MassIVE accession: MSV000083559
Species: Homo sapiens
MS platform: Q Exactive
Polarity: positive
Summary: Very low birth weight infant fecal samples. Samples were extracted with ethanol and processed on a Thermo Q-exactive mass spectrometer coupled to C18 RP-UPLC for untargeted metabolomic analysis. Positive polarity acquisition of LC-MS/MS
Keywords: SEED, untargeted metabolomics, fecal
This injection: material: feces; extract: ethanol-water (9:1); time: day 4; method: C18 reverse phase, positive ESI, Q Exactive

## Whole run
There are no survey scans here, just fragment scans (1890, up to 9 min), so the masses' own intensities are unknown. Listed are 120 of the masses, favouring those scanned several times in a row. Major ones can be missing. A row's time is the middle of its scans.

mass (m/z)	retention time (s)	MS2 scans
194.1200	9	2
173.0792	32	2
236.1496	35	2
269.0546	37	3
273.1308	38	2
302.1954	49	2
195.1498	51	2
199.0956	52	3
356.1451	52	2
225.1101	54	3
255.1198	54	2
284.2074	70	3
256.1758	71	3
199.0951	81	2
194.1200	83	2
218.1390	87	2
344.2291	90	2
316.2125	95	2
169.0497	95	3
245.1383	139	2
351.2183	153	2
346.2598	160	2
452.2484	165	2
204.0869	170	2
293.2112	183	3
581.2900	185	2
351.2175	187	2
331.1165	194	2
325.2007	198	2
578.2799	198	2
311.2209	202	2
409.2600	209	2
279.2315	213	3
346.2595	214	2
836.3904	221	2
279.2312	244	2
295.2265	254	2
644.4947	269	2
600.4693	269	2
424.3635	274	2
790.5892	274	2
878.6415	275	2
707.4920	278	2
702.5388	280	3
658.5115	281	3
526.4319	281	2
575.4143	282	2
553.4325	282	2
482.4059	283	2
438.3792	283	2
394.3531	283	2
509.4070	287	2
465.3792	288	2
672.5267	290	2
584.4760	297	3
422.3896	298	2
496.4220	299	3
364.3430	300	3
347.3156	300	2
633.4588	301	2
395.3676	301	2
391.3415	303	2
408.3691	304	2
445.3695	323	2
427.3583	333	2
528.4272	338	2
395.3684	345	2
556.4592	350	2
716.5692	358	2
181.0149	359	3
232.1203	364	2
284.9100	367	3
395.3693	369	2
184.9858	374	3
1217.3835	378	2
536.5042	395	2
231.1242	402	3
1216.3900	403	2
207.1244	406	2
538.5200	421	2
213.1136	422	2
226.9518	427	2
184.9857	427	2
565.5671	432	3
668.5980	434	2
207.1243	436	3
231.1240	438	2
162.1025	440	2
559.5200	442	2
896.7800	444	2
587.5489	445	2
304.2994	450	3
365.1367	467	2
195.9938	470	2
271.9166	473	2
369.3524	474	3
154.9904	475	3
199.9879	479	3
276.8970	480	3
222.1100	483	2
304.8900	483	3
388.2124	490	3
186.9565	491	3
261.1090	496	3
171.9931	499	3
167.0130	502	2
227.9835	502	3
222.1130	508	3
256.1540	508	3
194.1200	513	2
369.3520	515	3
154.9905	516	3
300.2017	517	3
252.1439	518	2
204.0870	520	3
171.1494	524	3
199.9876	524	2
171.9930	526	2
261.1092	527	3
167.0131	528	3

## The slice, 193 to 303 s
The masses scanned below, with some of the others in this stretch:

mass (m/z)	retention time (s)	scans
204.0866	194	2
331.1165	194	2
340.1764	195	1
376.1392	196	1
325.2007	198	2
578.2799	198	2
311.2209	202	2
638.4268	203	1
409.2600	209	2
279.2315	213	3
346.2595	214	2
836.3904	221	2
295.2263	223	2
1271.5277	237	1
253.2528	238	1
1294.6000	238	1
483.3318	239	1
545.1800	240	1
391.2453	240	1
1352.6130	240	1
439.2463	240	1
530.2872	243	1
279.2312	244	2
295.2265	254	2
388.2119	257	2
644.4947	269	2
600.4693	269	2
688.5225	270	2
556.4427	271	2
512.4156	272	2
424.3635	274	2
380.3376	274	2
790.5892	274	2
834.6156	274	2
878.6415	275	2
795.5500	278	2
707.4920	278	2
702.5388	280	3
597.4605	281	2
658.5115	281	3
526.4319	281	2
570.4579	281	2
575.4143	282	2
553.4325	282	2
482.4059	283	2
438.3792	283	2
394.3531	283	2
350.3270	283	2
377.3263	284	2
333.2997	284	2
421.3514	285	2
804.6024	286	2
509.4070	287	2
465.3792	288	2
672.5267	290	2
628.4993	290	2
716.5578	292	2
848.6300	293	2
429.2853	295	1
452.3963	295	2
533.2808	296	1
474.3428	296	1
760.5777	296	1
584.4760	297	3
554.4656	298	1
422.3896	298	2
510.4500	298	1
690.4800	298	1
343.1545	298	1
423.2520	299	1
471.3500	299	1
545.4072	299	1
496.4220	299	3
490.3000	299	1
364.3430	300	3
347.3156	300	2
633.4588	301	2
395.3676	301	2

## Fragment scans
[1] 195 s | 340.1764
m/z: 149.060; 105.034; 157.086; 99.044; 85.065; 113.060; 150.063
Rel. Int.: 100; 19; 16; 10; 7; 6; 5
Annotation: Ion C17H26NO6+, likely [M+NH4]+ of C17H22O6; structure open. Likely class: Benzene and substituted derivatives.
Candidates for C17H22O6 [M+NH4]+, with the chance of each: 0.16 CC(=O)CCCC(=O)OCCOCCOC(=O)c1ccccc1 (in silico); 0.84 other
Peaks: 85.065 C5H9O+; 99.044 C5H7O2+; 105.034 C7H5O+; 113.060 C6H9O2+; 149.060 C9H9O2+ (C8H17NO4 lost); 157.086 C8H13O3+ (C9H13NO3 lost)

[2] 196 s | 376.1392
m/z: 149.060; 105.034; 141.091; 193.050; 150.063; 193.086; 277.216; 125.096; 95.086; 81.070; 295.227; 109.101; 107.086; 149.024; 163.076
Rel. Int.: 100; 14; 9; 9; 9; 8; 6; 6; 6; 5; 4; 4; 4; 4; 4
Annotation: Ion C19H22NO7+, likely [M+NH4]+ of C19H18O7; structure open. Likely class: Benzene and substituted derivatives.
Peaks: 81.070 C6H9+; 95.086 C7H11+; 105.034 C7H5O+; 107.086 C8H11+; 109.101 C8H13+; 125.096 C8H13O+; 141.091 C8H13O2+; 149.024 C8H5O3+; 149.060 C9H9O2+; 163.076 C10H11O2+; 193.050 C10H9O4+ (C9H13NO3 lost); 193.086 C11H13O3+ (C8H9NO4 lost)

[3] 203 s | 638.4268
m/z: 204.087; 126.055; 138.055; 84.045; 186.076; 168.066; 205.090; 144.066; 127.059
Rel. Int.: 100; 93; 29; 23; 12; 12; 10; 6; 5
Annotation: Ion formula C35H60NO9+; adduct and structure open.
Peaks: 84.045 C4H6NO+; 126.055 C6H8NO2+; 138.055 C7H8NO2+; 144.066 C6H10NO3+; 168.066 C8H10NO3+; 186.076 C8H12NO4+; 204.087 C8H14NO5+

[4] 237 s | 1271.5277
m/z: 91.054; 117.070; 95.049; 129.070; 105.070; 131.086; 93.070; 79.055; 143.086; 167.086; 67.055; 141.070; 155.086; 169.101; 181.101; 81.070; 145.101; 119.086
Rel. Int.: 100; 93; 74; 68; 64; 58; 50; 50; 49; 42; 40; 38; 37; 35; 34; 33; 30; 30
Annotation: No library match. No confident formula. Low-mass fragments fit 169.101 C13H13+, 155.086 C12H11+, 145.101 C11H13+, 143.086 C11H11+, 141.070 C11H9+, 131.086 C10H11+, 129.070 C10H9+, 119.086 C9H11+, 117.070 C9H9+, 105.070 C8H9+, 95.049 C6H7O+, 93.070 C7H9+, 91.054 C7H7+, 81.070 C6H9+, 79.055 C6H7+, 67.055 C5H7+. Often a marker: 91.054 (benzyl or tropylium); isomers are possible.

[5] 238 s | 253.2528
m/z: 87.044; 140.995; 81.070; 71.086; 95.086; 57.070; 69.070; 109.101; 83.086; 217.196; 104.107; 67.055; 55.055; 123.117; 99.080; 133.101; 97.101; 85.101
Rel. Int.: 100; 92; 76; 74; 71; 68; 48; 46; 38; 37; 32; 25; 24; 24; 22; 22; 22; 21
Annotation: Ion formula C17H33O+; adduct and structure open.
Peaks: 55.055 C4H7+ (C13H26O lost); 57.070 C4H9+ (C13H24O lost); 67.055 C5H7+ (C12H26O lost); 69.070 C5H9+ (C12H24O lost); 71.086 C5H11+ (C12H22O lost); 81.070 C6H9+ (C11H24O lost); 83.086 C6H11+ (C11H22O lost); 85.101 C6H13+ (C11H20O lost); 95.086 C7H11+ (C10H22O lost); 97.101 C7H13+ (C10H20O lost); 99.080 C6H11O+ (C11H22 lost); 109.101 C8H13+ (C9H20O lost); 123.117 C9H15+ (C8H18O lost)

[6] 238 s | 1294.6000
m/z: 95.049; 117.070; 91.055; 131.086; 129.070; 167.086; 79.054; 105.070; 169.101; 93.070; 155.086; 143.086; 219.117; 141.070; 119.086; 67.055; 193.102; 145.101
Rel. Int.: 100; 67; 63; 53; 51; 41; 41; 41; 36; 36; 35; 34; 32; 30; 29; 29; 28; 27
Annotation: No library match. No confident formula. Low-mass fragments fit 169.101 C13H13+, 155.086 C12H11+, 145.101 C11H13+, 143.086 C11H11+, 141.070 C11H9+, 131.086 C10H11+, 129.070 C10H9+, 119.086 C9H11+, 117.070 C9H9+, 105.070 C8H9+, 93.070 C7H9+, 91.055 C7H7+, 79.054 C6H7+, 67.055 C5H7+. Often a marker: 91.055 (benzyl or tropylium); isomers are possible.

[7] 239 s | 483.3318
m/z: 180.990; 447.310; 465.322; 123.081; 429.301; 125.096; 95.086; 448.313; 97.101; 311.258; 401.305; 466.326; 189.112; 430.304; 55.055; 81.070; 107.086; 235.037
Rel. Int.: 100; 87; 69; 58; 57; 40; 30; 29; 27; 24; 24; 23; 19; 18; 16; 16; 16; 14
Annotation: Ion formula C27H47O7+; adduct and structure open. A better scan would help confirm this.
Peaks: 55.055 C4H7+; 81.070 C6H9+; 95.086 C7H11+; 97.101 C7H13+; 107.086 C8H11+; 123.081 C8H11O+; 125.096 C8H13O+; 189.112 C9H17O4+; 311.258 C19H35O3+ (C8H12O4 lost); 401.305 C26H41O3+; 429.301 C27H41O4+ (3 H2O lost); 447.310 C27H43O5+ (2 H2O lost); 465.322 C27H45O6+ (H2O lost)

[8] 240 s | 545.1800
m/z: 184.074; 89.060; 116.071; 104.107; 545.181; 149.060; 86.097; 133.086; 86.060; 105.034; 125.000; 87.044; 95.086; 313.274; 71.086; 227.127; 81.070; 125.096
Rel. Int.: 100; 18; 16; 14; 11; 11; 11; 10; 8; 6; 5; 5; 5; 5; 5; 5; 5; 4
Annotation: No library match. No confident formula. Low-mass fragments fit 116.071 C5H10NO2+, 104.107 C5H14NO+, 89.060 C4H9O2+, 86.097 C5H12N+, 86.060 C4H8NO+. Often a marker: 89.060 (polyethylene glycol unit); isomers are possible.

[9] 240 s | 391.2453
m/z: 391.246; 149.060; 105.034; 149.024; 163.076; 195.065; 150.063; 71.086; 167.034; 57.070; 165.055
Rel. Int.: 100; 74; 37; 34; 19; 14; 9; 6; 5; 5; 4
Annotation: Ion C21H36NaO5+, likely [M+Na]+ of C21H36O5; structure open. A better scan would help confirm this.
Peaks: 57.070 C4H9+; 71.086 C5H11+; 105.034 C7H5O+; 149.024 C8H5O3+; 149.060 C9H9O2+; 163.076 C10H11O2+; 165.055 C9H9O3+; 167.034 C8H7O4+; 195.065 C10H11O4+; 391.246 C21H36NaO5+ precursor

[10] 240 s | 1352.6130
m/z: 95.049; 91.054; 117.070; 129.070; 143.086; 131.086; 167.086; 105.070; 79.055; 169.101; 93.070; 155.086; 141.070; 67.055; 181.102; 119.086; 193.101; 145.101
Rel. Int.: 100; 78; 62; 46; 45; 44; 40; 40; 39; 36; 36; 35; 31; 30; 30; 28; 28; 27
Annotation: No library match. No confident formula. Low-mass fragments fit 169.101 C13H13+, 155.086 C12H11+, 145.101 C11H13+, 143.086 C11H11+, 141.070 C11H9+, 131.086 C10H11+, 129.070 C10H9+, 119.086 C9H11+, 117.070 C9H9+, 105.070 C8H9+, 95.049 C6H7O+, 93.070 C7H9+, 91.054 C7H7+, 79.055 C6H7+, 67.055 C5H7+. Often a marker: 91.054 (benzyl or tropylium); isomers are possible.

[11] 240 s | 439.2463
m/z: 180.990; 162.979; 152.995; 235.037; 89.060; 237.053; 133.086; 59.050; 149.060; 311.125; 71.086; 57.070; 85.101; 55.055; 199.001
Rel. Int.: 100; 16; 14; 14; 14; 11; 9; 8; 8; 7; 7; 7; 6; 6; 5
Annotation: Ion C20H40O8P+, likely [M+H]+ of C20H39O8P; structure open.
Candidates for C20H39O8P [M+H]+, with the chance of each: 0.12 CCCCOC(=O)C(CC(=O)OCCCCO)P(=O)(OCCCC)OCCCC (in silico); 0.03 CCCCOC(=O)C(CC(=O)OCC(O)CC)P(=O)(OCCCC)OCCCC (in silico); 0.85 other
Peaks: 55.055 C4H7+; 57.070 C4H9+; 59.050 C3H7O+; 71.086 C5H11+; 85.101 C6H13+; 89.060 C4H9O2+; 133.086 C6H13O3+; 149.060 C9H9O2+; 152.995 C3H6O5P+; 162.979 C4H4O5P+; 180.990 C4H6O6P+; 199.001 C4H8O7P+; 235.037 C8H12O6P+; 237.053 C8H14O6P+; 311.125 C12H24O7P+ (C8H16O lost)

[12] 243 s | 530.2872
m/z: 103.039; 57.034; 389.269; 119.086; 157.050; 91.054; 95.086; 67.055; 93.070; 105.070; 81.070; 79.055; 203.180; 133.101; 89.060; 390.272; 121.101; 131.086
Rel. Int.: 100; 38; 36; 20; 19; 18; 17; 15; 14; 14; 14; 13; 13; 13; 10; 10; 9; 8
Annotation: Ion formula C26H45NO8P+; adduct and structure open. Likely class: Glycerophospholipids.
Peaks: 57.034 C3H5O+; 67.055 C5H7+; 79.055 C6H7+; 81.070 C6H9+; 89.060 C4H9O2+; 91.054 C7H7+; 93.070 C7H9+; 95.086 C7H11+; 103.039 C4H7O3+; 105.070 C8H9+; 119.086 C9H11+; 121.101 C9H13+; 131.086 C10H11+; 133.101 C10H13+; 157.050 C7H9O4+; 203.180 C15H23+; 389.269 C24H37O4+ (C2H8NO4P lost)

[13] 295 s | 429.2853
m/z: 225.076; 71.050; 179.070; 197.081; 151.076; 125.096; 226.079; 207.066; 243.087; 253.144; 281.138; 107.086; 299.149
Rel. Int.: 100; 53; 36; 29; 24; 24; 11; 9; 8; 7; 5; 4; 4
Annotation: Ion C23H41O7+, likely [M+H]+ of C23H40O7; structure open.
Peaks: 71.050 C4H7O+; 107.086 C8H11+; 125.096 C8H13O+; 151.076 C9H11O2+; 179.070 C10H11O3+; 197.081 C10H13O4+; 207.066 C11H11O4+; 225.076 C11H13O5+; 243.087 C11H15O6+ (C12H26O lost); 253.144 C14H21O4+ (C9H20O3 lost); 299.149 C15H23O6+ (C8H18O lost)

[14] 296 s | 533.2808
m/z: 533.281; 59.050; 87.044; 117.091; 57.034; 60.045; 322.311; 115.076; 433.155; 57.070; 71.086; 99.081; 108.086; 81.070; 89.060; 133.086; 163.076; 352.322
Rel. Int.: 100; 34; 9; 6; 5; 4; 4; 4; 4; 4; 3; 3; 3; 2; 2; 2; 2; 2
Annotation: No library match. No confident formula. Low-mass fragments fit 115.076 C6H11O2+, 89.060 C4H9O2+, 87.044 C4H7O2+, 81.070 C6H9+, 71.086 C5H11+, 60.045 C2H6NO+, 59.050 C3H7O+, 57.070 C4H9+, 57.034 C3H5O+.

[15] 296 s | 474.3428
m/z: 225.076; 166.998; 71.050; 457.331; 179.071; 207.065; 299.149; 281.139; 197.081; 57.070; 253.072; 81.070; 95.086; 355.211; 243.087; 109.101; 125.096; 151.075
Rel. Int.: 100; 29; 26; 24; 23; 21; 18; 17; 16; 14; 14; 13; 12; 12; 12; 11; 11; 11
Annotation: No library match. No confident formula. Low-mass fragments fit 125.096 C8H13O+, 109.101 C8H13+, 95.086 C7H11+, 81.070 C6H9+, 71.050 C4H7O+, 57.070 C4H9+.

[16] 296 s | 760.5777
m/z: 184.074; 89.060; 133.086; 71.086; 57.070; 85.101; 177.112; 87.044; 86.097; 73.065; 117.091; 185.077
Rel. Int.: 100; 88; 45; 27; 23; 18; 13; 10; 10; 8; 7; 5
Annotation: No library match. No confident formula. Low-mass fragments fit 117.091 C6H13O2+, 89.060 C4H9O2+, 87.044 C4H7O2+, 86.097 C5H12N+, 85.101 C6H13+, 73.065 C4H9O+, 71.086 C5H11+, 57.070 C4H9+. Often a marker: 89.060 (polyethylene glycol unit); isomers are possible.

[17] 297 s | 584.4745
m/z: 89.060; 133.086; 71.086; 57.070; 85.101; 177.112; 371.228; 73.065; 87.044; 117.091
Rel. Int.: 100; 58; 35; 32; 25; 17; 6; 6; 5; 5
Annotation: Tentatively CCCCCCCCCCCCCCOCCOCCOCCOCCOCCOCCOCCOCCO or a related isomer (C30H62O9, [M+NH4]+). Likely class: Organooxygen compounds.
Peaks: 57.070 C4H9+; 71.086 C5H11+; 73.065 C4H9O+; 85.101 C6H13+; 87.044 C4H7O2+; 89.060 C4H9O2+; 117.091 C6H13O2+; 133.086 C6H13O3+; 177.112 C8H17O4+; 371.228 C16H35O9+

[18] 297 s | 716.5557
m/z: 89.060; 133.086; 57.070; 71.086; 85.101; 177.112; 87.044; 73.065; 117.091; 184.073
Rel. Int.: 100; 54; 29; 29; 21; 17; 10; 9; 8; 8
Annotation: Tentatively CCCCCCCCCCCCCCOCCOCCOCCOCCOCCOCCOCCOCCOCCOCCOCCO or a related isomer (C36H74O12, [M+NH4]+). Likely class: Organooxygen compounds.
Peaks: 57.070 C4H9+; 71.086 C5H11+; 73.065 C4H9O+; 85.101 C6H13+; 87.044 C4H7O2+; 89.060 C4H9O2+; 117.091 C6H13O2+; 133.086 C6H13O3+; 177.112 C8H17O4+

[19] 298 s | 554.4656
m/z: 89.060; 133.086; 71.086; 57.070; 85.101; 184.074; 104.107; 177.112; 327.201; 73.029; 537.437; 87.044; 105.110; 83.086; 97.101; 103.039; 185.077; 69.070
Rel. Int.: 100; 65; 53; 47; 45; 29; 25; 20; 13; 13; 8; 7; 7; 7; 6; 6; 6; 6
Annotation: Tentative composition C29H64NO8+.
Peaks: 57.070 C4H9+; 69.070 C5H9+; 71.086 C5H11+; 73.029 C3H5O2+; 83.086 C6H11+; 85.101 C6H13+; 87.044 C4H7O2+; 97.101 C7H13+; 103.039 C4H7O3+; 327.201 C14H31O8+; 537.437 C29H61O8+ (NH3 lost)

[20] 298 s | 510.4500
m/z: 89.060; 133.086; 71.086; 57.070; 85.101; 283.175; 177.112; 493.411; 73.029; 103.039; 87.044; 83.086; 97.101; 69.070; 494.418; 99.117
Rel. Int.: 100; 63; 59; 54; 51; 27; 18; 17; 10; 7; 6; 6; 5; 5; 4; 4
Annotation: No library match. No confident formula. Low-mass fragments fit 103.039 C4H7O3+, 97.101 C7H13+, 89.060 C4H9O2+, 87.044 C4H7O2+, 85.101 C6H13+, 83.086 C6H11+, 73.029 C3H5O2+, 71.086 C5H11+, 57.070 C4H9+. Often a marker: 89.060 (polyethylene glycol unit); isomers are possible.

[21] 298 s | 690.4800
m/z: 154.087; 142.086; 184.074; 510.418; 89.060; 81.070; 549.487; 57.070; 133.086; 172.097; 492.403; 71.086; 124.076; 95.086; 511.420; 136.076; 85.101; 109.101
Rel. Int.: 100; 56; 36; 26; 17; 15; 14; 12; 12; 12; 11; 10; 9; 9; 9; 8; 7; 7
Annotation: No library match. No confident formula. Precursor loses C6H12O6 to 510.418. Low-mass fragments fit 172.097 C8H14NO3+, 154.087 C8H12NO2+, 109.101 C8H13+, 95.086 C7H11+, 89.060 C4H9O2+, 85.101 C6H13+, 81.070 C6H9+, 71.086 C5H11+, 57.070 C4H9+. Often a marker: 89.060 (polyethylene glycol unit); isomers are possible.

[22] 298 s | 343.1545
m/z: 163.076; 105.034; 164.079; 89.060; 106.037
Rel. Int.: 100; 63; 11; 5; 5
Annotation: [M+H]+ of C20H22O5; best candidate, uncertain: Di(propylene glycol) dibenzoate, CC(COCC(C)OC(=O)c1ccccc1)OC(=O)c1ccccc1. Likely class: Benzene and substituted derivatives.
Candidates for C20H22O5 [M+H]+, with the chance of each: 0.61 Di(propylene glycol) dibenzoate, CC(COCC(C)OC(=O)c1ccccc1)OC(=O)c1ccccc1; 0.11 2-(2-benzoyloxypropoxy)propyl benzoate, CC(COC(=O)c1ccccc1)OCC(C)OC(=O)c1ccccc1; 0.10 3-(3-benzoyloxypropoxy)propyl benzoate, O=C(OCCCOCCCOC(=O)c1ccccc1)c1ccccc1; 0.09 2-(1-benzoyloxypropan-2-yloxy)propyl benzoate, CC(COC(=O)c1ccccc1)OC(C)COC(=O)c1ccccc1; 0.09 other
Peaks: 105.034 C7H5O+; 163.076 C10H11O2+ (C10H12O3 lost)

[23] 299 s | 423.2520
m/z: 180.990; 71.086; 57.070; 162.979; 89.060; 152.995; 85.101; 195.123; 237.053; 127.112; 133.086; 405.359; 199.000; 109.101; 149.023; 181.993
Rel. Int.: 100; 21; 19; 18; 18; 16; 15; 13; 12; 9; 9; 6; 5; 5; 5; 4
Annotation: Tentative composition C20H40O7P+.
Candidates for C20H39O7P [M+H]+, with the chance of each: 0.13 (1,4-dioctoxy-1,4-dioxobutan-2-yl)phosphonic acid, CCCCCCCCOC(=O)CC(C(=O)OCCCCCCCC)P(=O)(O)O; 0.09 dibutyl 2-dibutoxyphosphorylbutanedioate, CCCCOC(=O)CC(C(=O)OCCCC)P(=O)(OCCCC)OCCCC; 0.78 other
Peaks: 57.070 C4H9+; 71.086 C5H11+; 85.101 C6H13+; 89.060 C4H9O2+; 109.101 C8H13+; 127.112 C8H15O+; 133.086 C6H13O3+; 149.023 C8H5O3+; 152.995 C3H6O5P+; 162.979 C4H4O5P+; 180.990 C4H6O6P+; 199.000 C4H8O7P+; 237.053 C8H14O6P+ (C12H26O lost)

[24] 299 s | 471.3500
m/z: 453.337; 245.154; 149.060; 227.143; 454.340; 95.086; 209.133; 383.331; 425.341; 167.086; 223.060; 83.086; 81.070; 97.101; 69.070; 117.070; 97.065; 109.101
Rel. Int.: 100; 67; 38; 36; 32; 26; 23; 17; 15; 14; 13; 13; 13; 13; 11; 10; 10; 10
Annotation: Ion C30H47O4+, likely [M+H]+ of C30H46O4; structure open. Likely class: Prenol lipids. A better scan would help confirm this.
Peaks: 69.070 C5H9+; 81.070 C6H9+; 83.086 C6H11+; 95.086 C7H11+; 97.065 C6H9O+; 97.101 C7H13+; 109.101 C8H13+; 117.070 C9H9+; 149.060 C9H9O2+; 167.086 C13H11+; 209.133 C16H17+; 227.143 C16H19O+; 245.154 C16H21O2+; 383.331 C27H43O+ (C3H4O3 lost); 425.341 C29H45O2+ (CH2O2 lost); 453.337 C30H45O3+ (H2O lost)

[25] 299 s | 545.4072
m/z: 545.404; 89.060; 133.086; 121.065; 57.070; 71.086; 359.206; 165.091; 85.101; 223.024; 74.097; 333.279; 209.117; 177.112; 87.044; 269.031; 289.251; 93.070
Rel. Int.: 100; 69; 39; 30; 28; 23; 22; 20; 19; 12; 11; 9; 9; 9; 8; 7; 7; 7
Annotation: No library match. No confident formula. Low-mass fragments fit 121.065 C8H9O+, 93.070 C7H9+, 89.060 C4H9O2+, 87.044 C4H7O2+, 85.101 C6H13+, 74.097 C4H12N+, 71.086 C5H11+, 57.070 C4H9+. Often a marker: 89.060 (polyethylene glycol unit); isomers are possible.

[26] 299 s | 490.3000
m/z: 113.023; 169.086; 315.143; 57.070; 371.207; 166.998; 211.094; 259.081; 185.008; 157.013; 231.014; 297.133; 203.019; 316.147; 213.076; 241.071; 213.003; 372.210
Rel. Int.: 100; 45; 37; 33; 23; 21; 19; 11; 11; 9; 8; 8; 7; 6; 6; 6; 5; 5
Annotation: Ion C24H44NO9+, likely [M+NH4]+ of C24H40O9; structure open. A better scan would help confirm this.
Peaks: 57.070 C4H9+; 113.023 C5H5O3+; 157.013 C6H5O5+; 169.086 C9H13O3+; 185.008 C7H5O6+; 203.019 C7H7O7+; 213.003 C8H5O7+; 213.076 C10H13O5+; 231.014 C8H7O8+; 241.071 C11H13O6+; 259.081 C11H15O7+; 315.143 C15H23O7+ (C9H21NO2 lost); 371.207 C19H31O7+ (C5H13NO2 lost)

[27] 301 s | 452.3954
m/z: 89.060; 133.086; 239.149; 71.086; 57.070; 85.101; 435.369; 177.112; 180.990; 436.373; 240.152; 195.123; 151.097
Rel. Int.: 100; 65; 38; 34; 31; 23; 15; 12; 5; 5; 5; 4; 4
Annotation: Tentatively CCCCCCCCCCCCCCOCCOCCOCCOCCOCCO or a related isomer (C24H50O6, [M+NH4]+). Likely class: Organooxygen compounds.
Peaks: 57.070 C4H9+; 71.086 C5H11+; 85.101 C6H13+; 151.097 C6H15O4+; 195.123 C8H19O5+; 239.149 C10H23O6+; 435.369 C24H51O6+ (NH3 lost)

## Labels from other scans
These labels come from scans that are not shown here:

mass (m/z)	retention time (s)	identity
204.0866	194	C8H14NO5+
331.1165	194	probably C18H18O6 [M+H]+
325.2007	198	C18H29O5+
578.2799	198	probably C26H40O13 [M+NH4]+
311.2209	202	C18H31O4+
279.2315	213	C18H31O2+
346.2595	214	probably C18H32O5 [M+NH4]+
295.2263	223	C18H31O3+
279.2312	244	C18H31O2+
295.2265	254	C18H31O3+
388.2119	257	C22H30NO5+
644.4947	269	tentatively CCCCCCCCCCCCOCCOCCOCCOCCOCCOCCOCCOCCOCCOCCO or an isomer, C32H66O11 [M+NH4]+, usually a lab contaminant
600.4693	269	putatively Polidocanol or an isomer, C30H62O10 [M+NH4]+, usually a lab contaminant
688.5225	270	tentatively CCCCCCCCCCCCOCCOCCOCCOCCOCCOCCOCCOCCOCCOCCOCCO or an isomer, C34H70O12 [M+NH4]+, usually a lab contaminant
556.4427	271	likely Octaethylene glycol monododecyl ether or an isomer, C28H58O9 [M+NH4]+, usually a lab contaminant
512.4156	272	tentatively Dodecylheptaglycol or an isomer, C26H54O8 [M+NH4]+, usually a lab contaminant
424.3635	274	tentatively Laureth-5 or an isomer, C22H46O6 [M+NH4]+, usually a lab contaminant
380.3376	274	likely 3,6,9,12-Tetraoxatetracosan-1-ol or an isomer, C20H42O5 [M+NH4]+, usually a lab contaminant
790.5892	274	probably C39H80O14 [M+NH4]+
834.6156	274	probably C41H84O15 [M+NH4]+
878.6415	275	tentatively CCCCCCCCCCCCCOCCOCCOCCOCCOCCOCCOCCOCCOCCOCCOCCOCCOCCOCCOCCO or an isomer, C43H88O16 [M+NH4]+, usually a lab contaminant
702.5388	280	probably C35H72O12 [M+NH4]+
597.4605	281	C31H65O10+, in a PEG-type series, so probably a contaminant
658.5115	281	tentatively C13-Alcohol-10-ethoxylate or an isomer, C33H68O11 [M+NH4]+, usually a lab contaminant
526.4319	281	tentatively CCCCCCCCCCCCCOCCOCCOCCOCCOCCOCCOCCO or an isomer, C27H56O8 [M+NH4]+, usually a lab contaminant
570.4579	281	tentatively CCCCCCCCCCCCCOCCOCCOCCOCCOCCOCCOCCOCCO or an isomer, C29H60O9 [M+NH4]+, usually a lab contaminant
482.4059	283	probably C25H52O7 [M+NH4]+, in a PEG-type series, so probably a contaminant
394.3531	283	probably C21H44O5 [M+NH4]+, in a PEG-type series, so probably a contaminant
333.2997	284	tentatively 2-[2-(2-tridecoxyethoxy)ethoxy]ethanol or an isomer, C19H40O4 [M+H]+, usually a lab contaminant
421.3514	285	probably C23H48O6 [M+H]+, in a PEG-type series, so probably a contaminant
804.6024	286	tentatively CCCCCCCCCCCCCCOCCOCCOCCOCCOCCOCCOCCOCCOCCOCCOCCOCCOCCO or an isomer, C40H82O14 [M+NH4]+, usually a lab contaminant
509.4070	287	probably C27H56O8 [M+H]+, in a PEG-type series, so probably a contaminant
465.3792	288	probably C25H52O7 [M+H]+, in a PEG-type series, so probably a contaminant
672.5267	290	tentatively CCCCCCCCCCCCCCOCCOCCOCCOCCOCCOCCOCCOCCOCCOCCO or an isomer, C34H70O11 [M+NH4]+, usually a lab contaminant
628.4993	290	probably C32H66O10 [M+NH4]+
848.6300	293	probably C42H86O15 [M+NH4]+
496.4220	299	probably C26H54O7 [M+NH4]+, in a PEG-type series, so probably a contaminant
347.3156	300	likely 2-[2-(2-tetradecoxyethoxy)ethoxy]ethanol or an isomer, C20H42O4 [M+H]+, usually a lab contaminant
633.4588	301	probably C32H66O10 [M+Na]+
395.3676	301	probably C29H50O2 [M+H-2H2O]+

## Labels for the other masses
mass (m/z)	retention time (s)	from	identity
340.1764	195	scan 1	probably C17H22O6 [M+NH4]+
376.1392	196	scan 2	probably C19H18O7 [M+NH4]+
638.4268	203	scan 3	C35H60NO9+
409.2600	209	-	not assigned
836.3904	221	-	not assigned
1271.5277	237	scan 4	not assigned
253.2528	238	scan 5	C17H33O+
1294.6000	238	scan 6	not assigned
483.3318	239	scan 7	probably C27H47O7+
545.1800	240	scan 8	not assigned
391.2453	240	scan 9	probably C21H36O5 [M+Na]+
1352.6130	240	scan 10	not assigned
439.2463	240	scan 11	probably C20H39O8P [M+H]+
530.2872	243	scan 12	C26H45NO8P+
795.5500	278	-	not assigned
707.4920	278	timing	probably [M+Na]+ of the molecule that gives 702.5388 (C35H72O12)
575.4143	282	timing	probably [M+Na]+ of the molecule that gives 570.4579 (tentatively CCCCCCCCCCCCCOCCOCCOCCOCCOCCOCCOCCOCCO or an isomer), usually a lab contaminant
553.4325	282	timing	probably [M+H]+ of the molecule that gives 570.4579 (tentatively CCCCCCCCCCCCCOCCOCCOCCOCCOCCOCCOCCOCCO or an isomer), usually a lab contaminant
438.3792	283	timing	probably [M+NH4]+ of the molecule that gives 421.3514 (C23H48O6), in a PEG-type series, so probably a contaminant
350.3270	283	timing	probably [M+NH4]+ of the molecule that gives 333.2997 (tentatively 2-[2-(2-tridecoxyethoxy)ethoxy]ethanol or an isomer), usually a lab contaminant
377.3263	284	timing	probably [M+H]+ of the molecule that gives 394.3531 (C21H44O5), in a PEG-type series, so probably a contaminant
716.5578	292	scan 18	tentatively CCCCCCCCCCCCCCOCCOCCOCCOCCOCCOCCOCCOCCOCCOCCOCCO or an isomer, C36H74O12 [M+NH4]+, usually a lab contaminant
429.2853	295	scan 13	probably C23H40O7 [M+H]+
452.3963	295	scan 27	tentatively CCCCCCCCCCCCCCOCCOCCOCCOCCOCCO or an isomer, C24H50O6 [M+NH4]+, usually a lab contaminant
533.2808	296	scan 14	not assigned
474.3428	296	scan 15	not assigned
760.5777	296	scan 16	not assigned
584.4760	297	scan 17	tentatively CCCCCCCCCCCCCCOCCOCCOCCOCCOCCOCCOCCOCCO or an isomer, C30H62O9 [M+NH4]+, usually a lab contaminant
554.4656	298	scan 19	tentatively C29H64NO8+
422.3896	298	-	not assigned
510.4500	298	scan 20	not assigned
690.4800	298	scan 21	not assigned
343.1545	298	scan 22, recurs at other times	tentatively Di(propylene glycol) dibenzoate, C20H22O5 [M+H]+, usually a lab contaminant (perhaps background, or a peak's tail)
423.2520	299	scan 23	tentatively C20H40O7P+
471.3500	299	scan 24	probably C30H46O4 [M+H]+
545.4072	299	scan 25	not assigned
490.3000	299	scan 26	probably C24H40O9 [M+NH4]+
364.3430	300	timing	probably [M+NH4]+ of the molecule that gives 347.3156 (likely 2-[2-(2-tetradecoxyethoxy)ethoxy]ethanol or an isomer), usually a lab contaminant

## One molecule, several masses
- At 280 s, 2 masses probably come from one molecule, C35H72O12: 702.5388 [M+NH4]+ and 707.4920 [M+Na]+.
- At 281 s, 3 masses probably come from one molecule, tentatively CCCCCCCCCCCCCOCCOCCOCCOCCOCCOCCOCCOCCO or an isomer (C29H60O9), usually a lab contaminant: 570.4579 [M+NH4]+, 553.4325 [M+H]+ and 575.4143 [M+Na]+.
- At 283 s, 2 masses probably come from one molecule, C21H44O5, in a PEG-type series, so probably a contaminant: 394.3531 [M+NH4]+ and 377.3263 [M+H]+.
- At 284 s, 2 masses probably come from one molecule, tentatively 2-[2-(2-tridecoxyethoxy)ethoxy]ethanol or an isomer (C19H40O4), usually a lab contaminant: 333.2997 [M+H]+ and 350.3270 [M+NH4]+.
- At 285 s, 2 masses probably come from one molecule, C23H48O6, in a PEG-type series, so probably a contaminant: 421.3514 [M+H]+ and 438.3792 [M+NH4]+.
- At 300 s, 2 masses probably come from one molecule, likely 2-[2-(2-tetradecoxyethoxy)ethoxy]ethanol or an isomer (C20H42O4), usually a lab contaminant: 347.3156 [M+H]+ and 364.3430 [M+NH4]+.